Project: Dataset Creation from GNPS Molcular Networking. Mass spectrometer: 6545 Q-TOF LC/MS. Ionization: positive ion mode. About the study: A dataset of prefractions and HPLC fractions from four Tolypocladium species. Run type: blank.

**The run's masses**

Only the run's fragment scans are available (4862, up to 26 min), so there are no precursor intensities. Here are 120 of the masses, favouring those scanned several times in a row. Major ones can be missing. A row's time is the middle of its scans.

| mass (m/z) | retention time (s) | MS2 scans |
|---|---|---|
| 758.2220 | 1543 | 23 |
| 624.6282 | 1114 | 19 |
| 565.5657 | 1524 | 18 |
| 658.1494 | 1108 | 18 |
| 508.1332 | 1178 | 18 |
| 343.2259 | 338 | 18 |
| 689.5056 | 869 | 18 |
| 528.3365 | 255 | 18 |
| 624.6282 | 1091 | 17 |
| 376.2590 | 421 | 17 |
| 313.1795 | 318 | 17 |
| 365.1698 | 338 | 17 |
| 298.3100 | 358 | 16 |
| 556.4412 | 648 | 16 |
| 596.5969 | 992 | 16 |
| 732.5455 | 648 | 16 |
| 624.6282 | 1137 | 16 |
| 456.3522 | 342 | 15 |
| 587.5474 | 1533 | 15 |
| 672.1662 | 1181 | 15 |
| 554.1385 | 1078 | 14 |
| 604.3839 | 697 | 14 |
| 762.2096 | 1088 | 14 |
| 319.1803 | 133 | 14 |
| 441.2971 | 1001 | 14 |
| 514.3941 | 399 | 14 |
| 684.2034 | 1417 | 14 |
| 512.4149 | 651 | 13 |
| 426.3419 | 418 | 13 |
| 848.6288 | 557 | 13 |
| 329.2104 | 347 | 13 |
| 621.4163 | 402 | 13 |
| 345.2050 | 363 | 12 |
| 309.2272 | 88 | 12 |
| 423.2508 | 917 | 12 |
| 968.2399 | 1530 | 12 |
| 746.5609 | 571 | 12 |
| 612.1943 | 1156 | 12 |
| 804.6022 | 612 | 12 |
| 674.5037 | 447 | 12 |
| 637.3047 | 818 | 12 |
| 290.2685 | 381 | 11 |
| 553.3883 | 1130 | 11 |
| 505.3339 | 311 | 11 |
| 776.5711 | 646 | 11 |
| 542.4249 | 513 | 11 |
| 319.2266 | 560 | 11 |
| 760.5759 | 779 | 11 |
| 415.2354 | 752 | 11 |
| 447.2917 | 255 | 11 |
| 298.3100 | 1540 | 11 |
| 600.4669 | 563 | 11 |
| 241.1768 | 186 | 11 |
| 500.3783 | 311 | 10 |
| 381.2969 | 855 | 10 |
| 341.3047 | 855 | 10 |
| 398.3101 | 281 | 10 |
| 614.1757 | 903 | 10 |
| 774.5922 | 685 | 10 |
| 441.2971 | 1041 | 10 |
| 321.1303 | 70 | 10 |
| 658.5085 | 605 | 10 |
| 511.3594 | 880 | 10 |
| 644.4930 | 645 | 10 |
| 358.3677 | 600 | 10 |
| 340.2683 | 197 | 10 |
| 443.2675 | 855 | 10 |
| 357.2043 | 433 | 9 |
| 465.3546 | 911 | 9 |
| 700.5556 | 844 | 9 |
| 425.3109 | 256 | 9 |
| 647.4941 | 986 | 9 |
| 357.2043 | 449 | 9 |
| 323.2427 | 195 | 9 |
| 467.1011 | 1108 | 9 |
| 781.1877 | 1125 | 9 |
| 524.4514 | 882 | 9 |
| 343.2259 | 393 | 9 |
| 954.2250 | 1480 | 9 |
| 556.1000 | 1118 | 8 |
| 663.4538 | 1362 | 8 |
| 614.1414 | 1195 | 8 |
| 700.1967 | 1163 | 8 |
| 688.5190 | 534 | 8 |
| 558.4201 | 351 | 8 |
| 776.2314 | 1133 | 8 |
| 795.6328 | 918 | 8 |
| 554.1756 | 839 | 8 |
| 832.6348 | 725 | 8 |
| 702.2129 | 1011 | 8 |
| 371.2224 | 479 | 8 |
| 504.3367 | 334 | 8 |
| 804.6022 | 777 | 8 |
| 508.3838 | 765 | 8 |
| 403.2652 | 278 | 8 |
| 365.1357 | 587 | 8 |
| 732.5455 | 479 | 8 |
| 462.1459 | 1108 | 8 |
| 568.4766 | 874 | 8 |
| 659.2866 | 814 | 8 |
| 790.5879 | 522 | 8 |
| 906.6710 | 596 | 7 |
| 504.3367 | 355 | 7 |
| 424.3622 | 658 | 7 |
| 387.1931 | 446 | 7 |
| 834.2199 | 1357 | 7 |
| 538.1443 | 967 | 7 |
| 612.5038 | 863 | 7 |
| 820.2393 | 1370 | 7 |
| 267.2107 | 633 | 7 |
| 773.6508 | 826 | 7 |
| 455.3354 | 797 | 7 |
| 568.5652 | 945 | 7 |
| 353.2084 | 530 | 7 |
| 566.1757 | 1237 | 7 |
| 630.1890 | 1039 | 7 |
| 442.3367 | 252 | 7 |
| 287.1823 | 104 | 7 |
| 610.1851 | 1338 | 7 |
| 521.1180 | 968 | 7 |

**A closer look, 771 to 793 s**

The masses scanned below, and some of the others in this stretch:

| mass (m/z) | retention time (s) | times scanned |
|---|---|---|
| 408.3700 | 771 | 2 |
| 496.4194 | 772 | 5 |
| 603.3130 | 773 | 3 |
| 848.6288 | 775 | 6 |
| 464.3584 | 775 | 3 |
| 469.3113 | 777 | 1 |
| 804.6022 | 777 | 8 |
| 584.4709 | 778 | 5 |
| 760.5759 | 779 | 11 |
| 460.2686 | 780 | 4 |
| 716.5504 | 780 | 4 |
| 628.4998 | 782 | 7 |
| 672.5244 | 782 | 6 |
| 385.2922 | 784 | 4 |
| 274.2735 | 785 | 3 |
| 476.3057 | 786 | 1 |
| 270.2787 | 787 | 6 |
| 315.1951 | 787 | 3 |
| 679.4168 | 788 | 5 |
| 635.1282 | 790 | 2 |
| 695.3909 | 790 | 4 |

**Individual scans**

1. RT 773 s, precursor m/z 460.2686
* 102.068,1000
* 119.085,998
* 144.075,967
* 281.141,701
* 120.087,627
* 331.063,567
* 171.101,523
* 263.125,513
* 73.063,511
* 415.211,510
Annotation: Mass differences fit C2H7N to 415.211. Low-mass fragments fit 119.085 C9H11+. No formula scored well. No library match.

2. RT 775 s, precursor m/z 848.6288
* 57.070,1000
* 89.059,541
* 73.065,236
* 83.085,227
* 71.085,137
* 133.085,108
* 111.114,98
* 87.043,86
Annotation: C42H90NO15+; most likely C42H86O15 as [M+NH4]+. No structure assigned. Likely class: Organooxygen compounds.
Fragment ions:
57.070 = C4H9+
71.085 = C5H11+
73.065 = C4H9O+
83.085 = C6H11+
89.059 = C4H9O2+
133.085 = C6H13O3+

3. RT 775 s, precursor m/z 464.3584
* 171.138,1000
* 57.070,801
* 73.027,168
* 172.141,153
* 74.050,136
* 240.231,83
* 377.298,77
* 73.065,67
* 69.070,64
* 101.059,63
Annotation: Likely Tetraethylene glycol di(2-ethylhexanoate), CCCCC(CC)C(=O)OCCOCCOCCOCCOC(=O)C(CC)CCCC (C24H46O7, [M+NH4]+). Likely class: Fatty Acyls.
Fragment ions:
57.070 = C4H9+ from *CCCC
69.070 = C5H9+
73.065 = C4H9O+
101.059 = C5H9O2+
171.138 = C10H19O2+ from *CCOC(=O)C(CC)CCCC
240.231 = C15H30NO+
Structure candidates for C24H46O7 [M+NH4]+, most likely first:
Tetraethylene glycol di(2-ethylhexanoate), CCCCC(CC)C(=O)OCCOCCOCCOCCOC(=O)C(CC)CCCC: 88%
none of these: 12%

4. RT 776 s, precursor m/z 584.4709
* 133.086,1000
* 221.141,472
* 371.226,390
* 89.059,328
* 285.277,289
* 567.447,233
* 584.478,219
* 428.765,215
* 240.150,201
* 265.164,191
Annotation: Tentative composition C30H66NO9+.
Fragment ions:
89.059 = C4H9O2+
133.086 = C6H13O3+
221.141 = C13H19NO2+•
240.150 = C17H20O+•
265.164 = C12H25O6+
285.277 = C18H37O2+
371.226 = C16H35O9+
567.447 = C30H63O9+ (loss of NH3)
584.478 = C30H66NO9+ (precursor)

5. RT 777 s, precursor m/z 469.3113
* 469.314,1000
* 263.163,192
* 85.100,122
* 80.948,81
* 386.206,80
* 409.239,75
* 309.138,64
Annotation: Elutes with scan 3, and the two masses fit one molecule, C24H46O7, as [M+NH4]+ there and [M+Na]+ here. So this ion is probably C24H46NaO7+.

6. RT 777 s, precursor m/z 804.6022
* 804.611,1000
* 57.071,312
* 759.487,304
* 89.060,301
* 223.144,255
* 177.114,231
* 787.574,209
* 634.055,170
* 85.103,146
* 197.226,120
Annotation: Mass differences fit NH3 to 787.574. Low-mass fragments fit 89.060 C4H9O2+. Often a marker: 89.060 (polyethylene glycol unit); isomers are possible. No formula scored well. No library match.

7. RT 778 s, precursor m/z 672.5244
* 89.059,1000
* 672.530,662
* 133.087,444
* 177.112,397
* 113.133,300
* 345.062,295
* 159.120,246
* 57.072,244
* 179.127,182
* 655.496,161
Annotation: Mass differences fit NH3 to 655.496. Low-mass fragments fit 89.059 C4H9O2+. Often a marker: 89.059 (polyethylene glycol unit); isomers are possible. No formula scored well. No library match.

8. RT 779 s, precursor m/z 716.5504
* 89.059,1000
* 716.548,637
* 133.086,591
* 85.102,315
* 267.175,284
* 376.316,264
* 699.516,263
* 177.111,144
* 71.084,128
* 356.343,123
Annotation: C36H78NO12+; most likely C36H74O12 as [M+NH4]+. No structure assigned.
Fragment ions:
85.102 = C6H13+
89.059 = C4H9O2+
133.086 = C6H13O3+
177.111 = C8H17O4+
267.175 = C19H23O+
356.343 = C26H44+•
716.548 = C36H78NO12+ (precursor)

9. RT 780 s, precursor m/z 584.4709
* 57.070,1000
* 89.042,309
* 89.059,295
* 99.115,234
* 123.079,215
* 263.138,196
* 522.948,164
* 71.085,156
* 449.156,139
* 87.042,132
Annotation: Tentatively CCCCCCCCCCCCCCOCCOCCOCCOCCOCCOCCOCCOCCO or a related isomer (C30H62O9, [M+NH4]+).

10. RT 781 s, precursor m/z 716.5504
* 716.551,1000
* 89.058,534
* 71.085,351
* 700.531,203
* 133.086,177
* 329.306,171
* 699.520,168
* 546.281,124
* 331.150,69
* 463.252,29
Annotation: Tentative composition C36H78NO12+. A better scan would help confirm this.

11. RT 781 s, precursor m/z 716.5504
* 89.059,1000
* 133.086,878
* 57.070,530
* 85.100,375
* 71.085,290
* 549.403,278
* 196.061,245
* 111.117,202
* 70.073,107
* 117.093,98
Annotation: The ion is C36H78NO12+. Likely class: Organooxygen compounds.
Fragment ions:
57.070 = C4H9+
71.085 = C5H11+
89.059 = C4H9O2+
111.117 = C8H15+
133.086 = C6H13O3+
196.061 = C9H10NO4+

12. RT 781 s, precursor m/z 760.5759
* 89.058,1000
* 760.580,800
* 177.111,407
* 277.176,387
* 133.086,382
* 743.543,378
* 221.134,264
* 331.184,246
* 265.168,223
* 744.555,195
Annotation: The ion is C38H82NO13+. A better scan would help confirm this.

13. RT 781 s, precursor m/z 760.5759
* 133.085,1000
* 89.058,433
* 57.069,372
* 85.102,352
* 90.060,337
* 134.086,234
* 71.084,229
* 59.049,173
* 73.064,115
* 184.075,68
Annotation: C38H82NO13+; most likely C38H78O13 as [M+NH4]+. No structure assigned.
Fragment ions:
59.049 = C3H7O+
71.084 = C5H11+
73.064 = C4H9O+
85.102 = C6H13+
133.085 = C6H13O3+

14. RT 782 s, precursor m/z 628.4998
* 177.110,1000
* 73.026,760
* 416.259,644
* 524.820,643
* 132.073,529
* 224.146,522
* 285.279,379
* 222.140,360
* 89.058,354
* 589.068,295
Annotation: Tentative composition C32H70NO10+. A better scan would help confirm this. Some main peaks are unassigned, so the spectrum may be mixed.

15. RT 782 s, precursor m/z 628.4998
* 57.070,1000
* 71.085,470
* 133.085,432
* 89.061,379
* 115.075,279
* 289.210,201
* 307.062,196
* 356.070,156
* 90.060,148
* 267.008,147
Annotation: C32H70NO10+; most likely C32H66O10 as [M+NH4]+. No structure assigned. Likely class: Organooxygen compounds.
Fragment ions:
57.070 = C4H9+
71.085 = C5H11+
115.075 = C6H11O2+
133.085 = C6H13O3+
Structure candidates for C32H66O10 [M+NH4]+, most likely first:
CCCCCCCCCCCCCCOCCOCCOCCOCCOCCOCCOCCOCCOCCO: 54%
CCCCCCCCCCCCOCCCCOCCOCCOCCOCCOCCOCCOCCOCCO: 3%
none of these: 43%

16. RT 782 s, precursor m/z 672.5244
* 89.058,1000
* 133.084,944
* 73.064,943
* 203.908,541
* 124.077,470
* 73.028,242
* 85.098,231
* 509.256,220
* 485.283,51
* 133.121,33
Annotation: C34H74NO11+; most likely C34H70O11 as [M+NH4]+. No structure assigned. Some main peaks are unassigned, so the spectrum may be mixed.

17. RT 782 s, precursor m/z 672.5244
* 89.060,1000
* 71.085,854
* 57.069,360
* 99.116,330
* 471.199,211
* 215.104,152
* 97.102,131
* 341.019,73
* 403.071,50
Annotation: C34H74NO11+; most likely C34H70O11 as [M+NH4]+. No structure assigned.
Fragment ions:
57.069 = C4H9+
71.085 = C5H11+
89.060 = C4H9O2+
97.102 = C7H13+
99.116 = C7H15+
Structure candidates for C34H70O11 [M+NH4]+, most likely first:
CCCCCCCCCCCCCCOCCOCCOCCOCCOCCOCCOCCOCCOCCOCCO: 43%
CCCCCCCOCCOCCOCCOCCOCCOCCOCCOCCOCCOCCOCCCCCCC: 4%
CCCCCCCCCCCCCOCCOCCOCCOCCOCCOCCOCCOCCOCCOCCCO: 3%
none of these: 50%

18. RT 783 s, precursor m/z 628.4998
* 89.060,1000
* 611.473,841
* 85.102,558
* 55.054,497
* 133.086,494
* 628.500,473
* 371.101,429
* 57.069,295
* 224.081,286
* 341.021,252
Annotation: C32H70NO10+; most likely C32H66O10 as [M+NH4]+. No structure assigned.
Fragment ions:
55.054 = C4H7+
57.069 = C4H9+
89.060 = C4H9O2+
133.086 = C6H13O3+
611.473 = C32H67O10+ (loss of NH3)
628.500 = C32H70NO10+ (precursor)
Structure candidates for C32H66O10 [M+NH4]+, most likely first:
CCCCCCCCCCCCCCOCCOCCOCCOCCOCCOCCOCCOCCOCCO: 38%
CCCCCCCCCCCCOCCCCOCCOCCOCCOCCOCCOCCOCCOCCO: 3%
none of these: 59%

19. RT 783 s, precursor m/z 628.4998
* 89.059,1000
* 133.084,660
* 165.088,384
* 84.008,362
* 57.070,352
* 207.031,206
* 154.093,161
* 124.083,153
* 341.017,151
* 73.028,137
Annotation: Tentative composition C32H70NO10+.
Fragment ions:
57.070 = C4H9+
73.028 = C3H5O2+
89.059 = C4H9O2+

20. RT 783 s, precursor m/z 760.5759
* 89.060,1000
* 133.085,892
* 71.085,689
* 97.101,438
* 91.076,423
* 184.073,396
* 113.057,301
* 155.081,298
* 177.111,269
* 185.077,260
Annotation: Low-mass fragments fit 97.101 C7H13+, 91.076 C4H11O2+, 89.060 C4H9O2+, 71.085 C5H11+. Often a marker: 89.060 (polyethylene glycol unit); isomers are possible. No formula scored well. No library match.

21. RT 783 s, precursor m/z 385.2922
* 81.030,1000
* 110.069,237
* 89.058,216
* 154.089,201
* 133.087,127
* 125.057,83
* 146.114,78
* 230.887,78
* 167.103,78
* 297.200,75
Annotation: Tentatively 3,6,9,12-Tetraoxatetracosan-1-ol, CCCCCCCCCCCCOCCOCCOCCOCCO or a related isomer (C20H42O5, [M+Na]+).
Fragment ions:
81.030 = C3H6NaO+
125.057 = C5H10NaO2+
167.103 = C8H16NaO2+

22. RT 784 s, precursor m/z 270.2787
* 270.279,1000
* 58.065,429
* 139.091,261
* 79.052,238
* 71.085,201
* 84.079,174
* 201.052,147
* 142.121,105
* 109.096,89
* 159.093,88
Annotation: The ion is C17H36NO+. A better scan would help confirm this.

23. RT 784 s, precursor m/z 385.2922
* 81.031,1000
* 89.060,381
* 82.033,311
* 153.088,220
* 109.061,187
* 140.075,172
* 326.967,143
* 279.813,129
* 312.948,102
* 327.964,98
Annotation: Tentatively 3,6,9,12-Tetraoxatetracosan-1-ol, CCCCCCCCCCCCOCCOCCOCCOCCO or a related isomer (C20H42O5, [M+Na]+).
Fragment ions:
81.031 = C3H6NaO+
153.088 = C7H14NaO2+

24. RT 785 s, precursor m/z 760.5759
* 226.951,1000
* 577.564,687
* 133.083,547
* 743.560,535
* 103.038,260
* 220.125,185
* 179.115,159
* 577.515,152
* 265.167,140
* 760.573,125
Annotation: Tentative composition C38H82NO13+. A better scan would help confirm this.

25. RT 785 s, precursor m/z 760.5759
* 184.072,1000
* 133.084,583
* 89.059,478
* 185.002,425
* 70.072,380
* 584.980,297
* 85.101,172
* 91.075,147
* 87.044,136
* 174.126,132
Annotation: Low-mass fragments fit 91.075 C4H11O2+, 89.059 C4H9O2+, 87.044 C4H7O2+, 85.101 C6H13+. Often a marker: 89.059 (polyethylene glycol unit); isomers are possible. No formula scored well. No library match.

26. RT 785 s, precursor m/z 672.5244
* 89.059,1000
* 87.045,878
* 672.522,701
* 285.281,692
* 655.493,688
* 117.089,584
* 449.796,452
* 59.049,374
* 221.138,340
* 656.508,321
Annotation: Tentative composition C34H74NO11+. A better scan would help confirm this.

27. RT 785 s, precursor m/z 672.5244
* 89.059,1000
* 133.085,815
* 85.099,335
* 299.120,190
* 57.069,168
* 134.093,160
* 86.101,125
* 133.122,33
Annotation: Tentative composition C34H74NO11+.
Fragment ions:
57.069 = C4H9+
89.059 = C4H9O2+
133.085 = C6H13O3+
Structure candidates for C34H70O11 [M+NH4]+, most likely first:
CCCCCCCCCCCCCCOCCOCCOCCOCCOCCOCCOCCOCCOCCOCCO: 22%
none of these: 78%

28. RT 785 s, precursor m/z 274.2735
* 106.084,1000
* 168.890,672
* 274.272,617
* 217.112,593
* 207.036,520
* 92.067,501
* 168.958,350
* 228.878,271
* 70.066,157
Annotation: Tentative composition C16H36NO2+. Some main peaks are unassigned, so the spectrum may be mixed.

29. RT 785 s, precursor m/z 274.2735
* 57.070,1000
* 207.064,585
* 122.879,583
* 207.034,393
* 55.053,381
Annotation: The ion is C16H36NO2+. Some main peaks are unassigned, so the spectrum may be mixed.

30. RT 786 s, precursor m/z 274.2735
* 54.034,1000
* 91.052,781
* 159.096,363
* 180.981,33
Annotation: Tentative composition C16H36NO2+. Some main peaks are unassigned, so the spectrum may be mixed.

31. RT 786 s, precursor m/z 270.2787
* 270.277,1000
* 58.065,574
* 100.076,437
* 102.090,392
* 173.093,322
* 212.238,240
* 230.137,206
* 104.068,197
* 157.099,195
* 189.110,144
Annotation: Tentative composition C17H36NO+.

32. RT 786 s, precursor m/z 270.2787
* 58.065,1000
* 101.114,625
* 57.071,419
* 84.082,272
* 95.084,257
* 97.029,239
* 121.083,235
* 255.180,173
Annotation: Tentative composition C17H36NO+.
Fragment ions:
57.071 = C4H9+
58.065 = C3H8N+
84.082 = C5H10N+

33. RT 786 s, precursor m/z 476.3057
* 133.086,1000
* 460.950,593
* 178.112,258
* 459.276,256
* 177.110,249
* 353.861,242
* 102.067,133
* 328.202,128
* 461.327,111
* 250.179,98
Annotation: Likely decaethylene glycol, OCCOCCOCCOCCOCCOCCOCCOCCOCCOCCO (C20H42O11, [M+NH4]+). Some main peaks are unassigned, so the spectrum may be mixed.

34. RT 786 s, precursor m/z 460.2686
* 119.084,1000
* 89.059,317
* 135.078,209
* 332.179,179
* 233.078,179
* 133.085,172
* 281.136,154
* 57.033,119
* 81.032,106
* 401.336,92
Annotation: Low-mass fragments fit 89.059 C4H9O2+, 57.033 C3H5O+. Often a marker: 89.059 (polyethylene glycol unit); isomers are possible. No formula scored well. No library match.

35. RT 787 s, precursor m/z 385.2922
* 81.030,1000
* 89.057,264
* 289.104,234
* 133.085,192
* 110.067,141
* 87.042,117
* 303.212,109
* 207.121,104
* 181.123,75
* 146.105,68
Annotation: [M+Na]+ of C20H42O5; probably 3,6,9,12-Tetraoxatetracosan-1-ol, CCCCCCCCCCCCOCCOCCOCCOCCO or a near isomer.
Fragment ions:
81.030 = C3H6NaO+
181.123 = C11H17O2+
207.121 = C9H19O5+

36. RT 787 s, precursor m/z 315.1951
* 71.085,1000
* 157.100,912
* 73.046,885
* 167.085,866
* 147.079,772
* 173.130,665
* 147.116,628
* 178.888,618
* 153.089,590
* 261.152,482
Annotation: Tentative composition C20H27O3+. Some main peaks are unassigned, so the spectrum may be mixed.

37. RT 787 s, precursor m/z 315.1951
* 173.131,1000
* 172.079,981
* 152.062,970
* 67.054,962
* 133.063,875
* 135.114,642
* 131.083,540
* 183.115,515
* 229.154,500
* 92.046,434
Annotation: Tentative composition C20H27O3+.

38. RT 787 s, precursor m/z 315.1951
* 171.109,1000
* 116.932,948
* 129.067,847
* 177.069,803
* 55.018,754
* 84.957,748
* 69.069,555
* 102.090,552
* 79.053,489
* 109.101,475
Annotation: Tentative composition C20H27O3+. Some main peaks are unassigned, so the spectrum may be mixed.

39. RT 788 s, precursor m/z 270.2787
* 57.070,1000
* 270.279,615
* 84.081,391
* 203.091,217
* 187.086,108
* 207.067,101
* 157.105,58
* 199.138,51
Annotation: The ion is C17H36NO+.
Fragment ions:
57.070 = C4H9+
84.081 = C5H10N+
270.279 = C17H36NO+ (precursor)
Structure candidates for C17H35NO [M+H]+, most likely first:
3-tetradecyl-1,3-oxazolidine, CCCCCCCCCCCCCCN1CCOC1: 10%
Capsi-amide, CC(=O)NCCCCCCCCCCCCC(C)C: 8%
none of these: 82%

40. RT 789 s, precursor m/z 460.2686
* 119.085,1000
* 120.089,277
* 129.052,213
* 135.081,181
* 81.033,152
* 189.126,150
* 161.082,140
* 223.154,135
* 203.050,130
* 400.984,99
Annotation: Low-mass fragments fit 135.081 C9H11O+, 119.085 C9H11+. No formula scored well. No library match.

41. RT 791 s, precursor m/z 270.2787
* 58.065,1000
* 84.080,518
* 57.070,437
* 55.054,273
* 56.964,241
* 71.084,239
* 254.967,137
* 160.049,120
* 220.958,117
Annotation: The ion is C17H36NO+.
Fragment ions:
55.054 = C4H7+
57.070 = C4H9+
58.065 = C3H8N+
84.080 = C5H10N+

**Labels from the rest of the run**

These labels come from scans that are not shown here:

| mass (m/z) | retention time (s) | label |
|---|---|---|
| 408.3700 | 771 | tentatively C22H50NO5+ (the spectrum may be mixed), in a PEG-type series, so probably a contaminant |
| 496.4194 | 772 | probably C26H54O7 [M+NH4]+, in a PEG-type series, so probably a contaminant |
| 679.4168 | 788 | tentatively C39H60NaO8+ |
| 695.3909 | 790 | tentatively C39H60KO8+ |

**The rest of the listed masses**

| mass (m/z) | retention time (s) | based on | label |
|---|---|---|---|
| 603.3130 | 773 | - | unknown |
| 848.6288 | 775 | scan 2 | probably C42H86O15 [M+NH4]+, in a PEG-type series, so probably a contaminant |
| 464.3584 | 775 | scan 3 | likely Tetraethylene glycol di(2-ethylhexanoate), C24H46O7 [M+NH4]+, usually a lab contaminant |
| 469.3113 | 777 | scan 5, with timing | probably [M+Na]+ of the molecule that gives 464.3584 (likely Tetraethylene glycol di(2-ethylhexanoate)), usually a lab contaminant |
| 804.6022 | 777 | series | likely an ethoxylated polymer, in a series with steps of C2H4O |
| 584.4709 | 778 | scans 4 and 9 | tentatively CCCCCCCCCCCCCCOCCOCCOCCOCCOCCOCCOCCOCCO or an isomer, C30H62O9 [M+NH4]+, usually a lab contaminant |
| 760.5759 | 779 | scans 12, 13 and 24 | probably C38H78O13 [M+NH4]+, in a PEG-type series, so probably a contaminant |
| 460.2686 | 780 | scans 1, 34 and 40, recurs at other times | unknown (perhaps background, or a peak's tail) |
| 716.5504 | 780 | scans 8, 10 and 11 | probably C36H74O12 [M+NH4]+, in a PEG-type series, so probably a contaminant |
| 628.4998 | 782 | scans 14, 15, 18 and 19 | probably C32H66O10 [M+NH4]+, in a PEG-type series, so probably a contaminant |
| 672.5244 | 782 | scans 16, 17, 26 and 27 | probably C34H70O11 [M+NH4]+ (the spectrum may be mixed), in a PEG-type series, so probably a contaminant |
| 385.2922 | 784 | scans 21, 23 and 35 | likely 3,6,9,12-Tetraoxatetracosan-1-ol or an isomer, C20H42O5 [M+Na]+, usually a lab contaminant |
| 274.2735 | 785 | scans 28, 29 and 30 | tentatively C16H36NO2+ (the spectrum may be mixed) |
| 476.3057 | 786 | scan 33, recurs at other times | likely decaethylene glycol, C20H42O11 [M+NH4]+ (the spectrum may be mixed), usually a lab contaminant (perhaps background, or a peak's tail) |
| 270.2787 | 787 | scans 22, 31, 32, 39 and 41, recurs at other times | probably C17H36NO+ (perhaps background, or a peak's tail) |
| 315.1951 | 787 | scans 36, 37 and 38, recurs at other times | tentatively C20H27O3+ (the spectrum may be mixed) (perhaps background, or a peak's tail) |
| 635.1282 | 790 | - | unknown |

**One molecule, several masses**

- At 775 s, 2 masses probably come from one molecule, likely Tetraethylene glycol di(2-ethylhexanoate) (C24H46O7), usually a lab contaminant: 464.3584 [M+NH4]+ and 469.3113 [M+Na]+.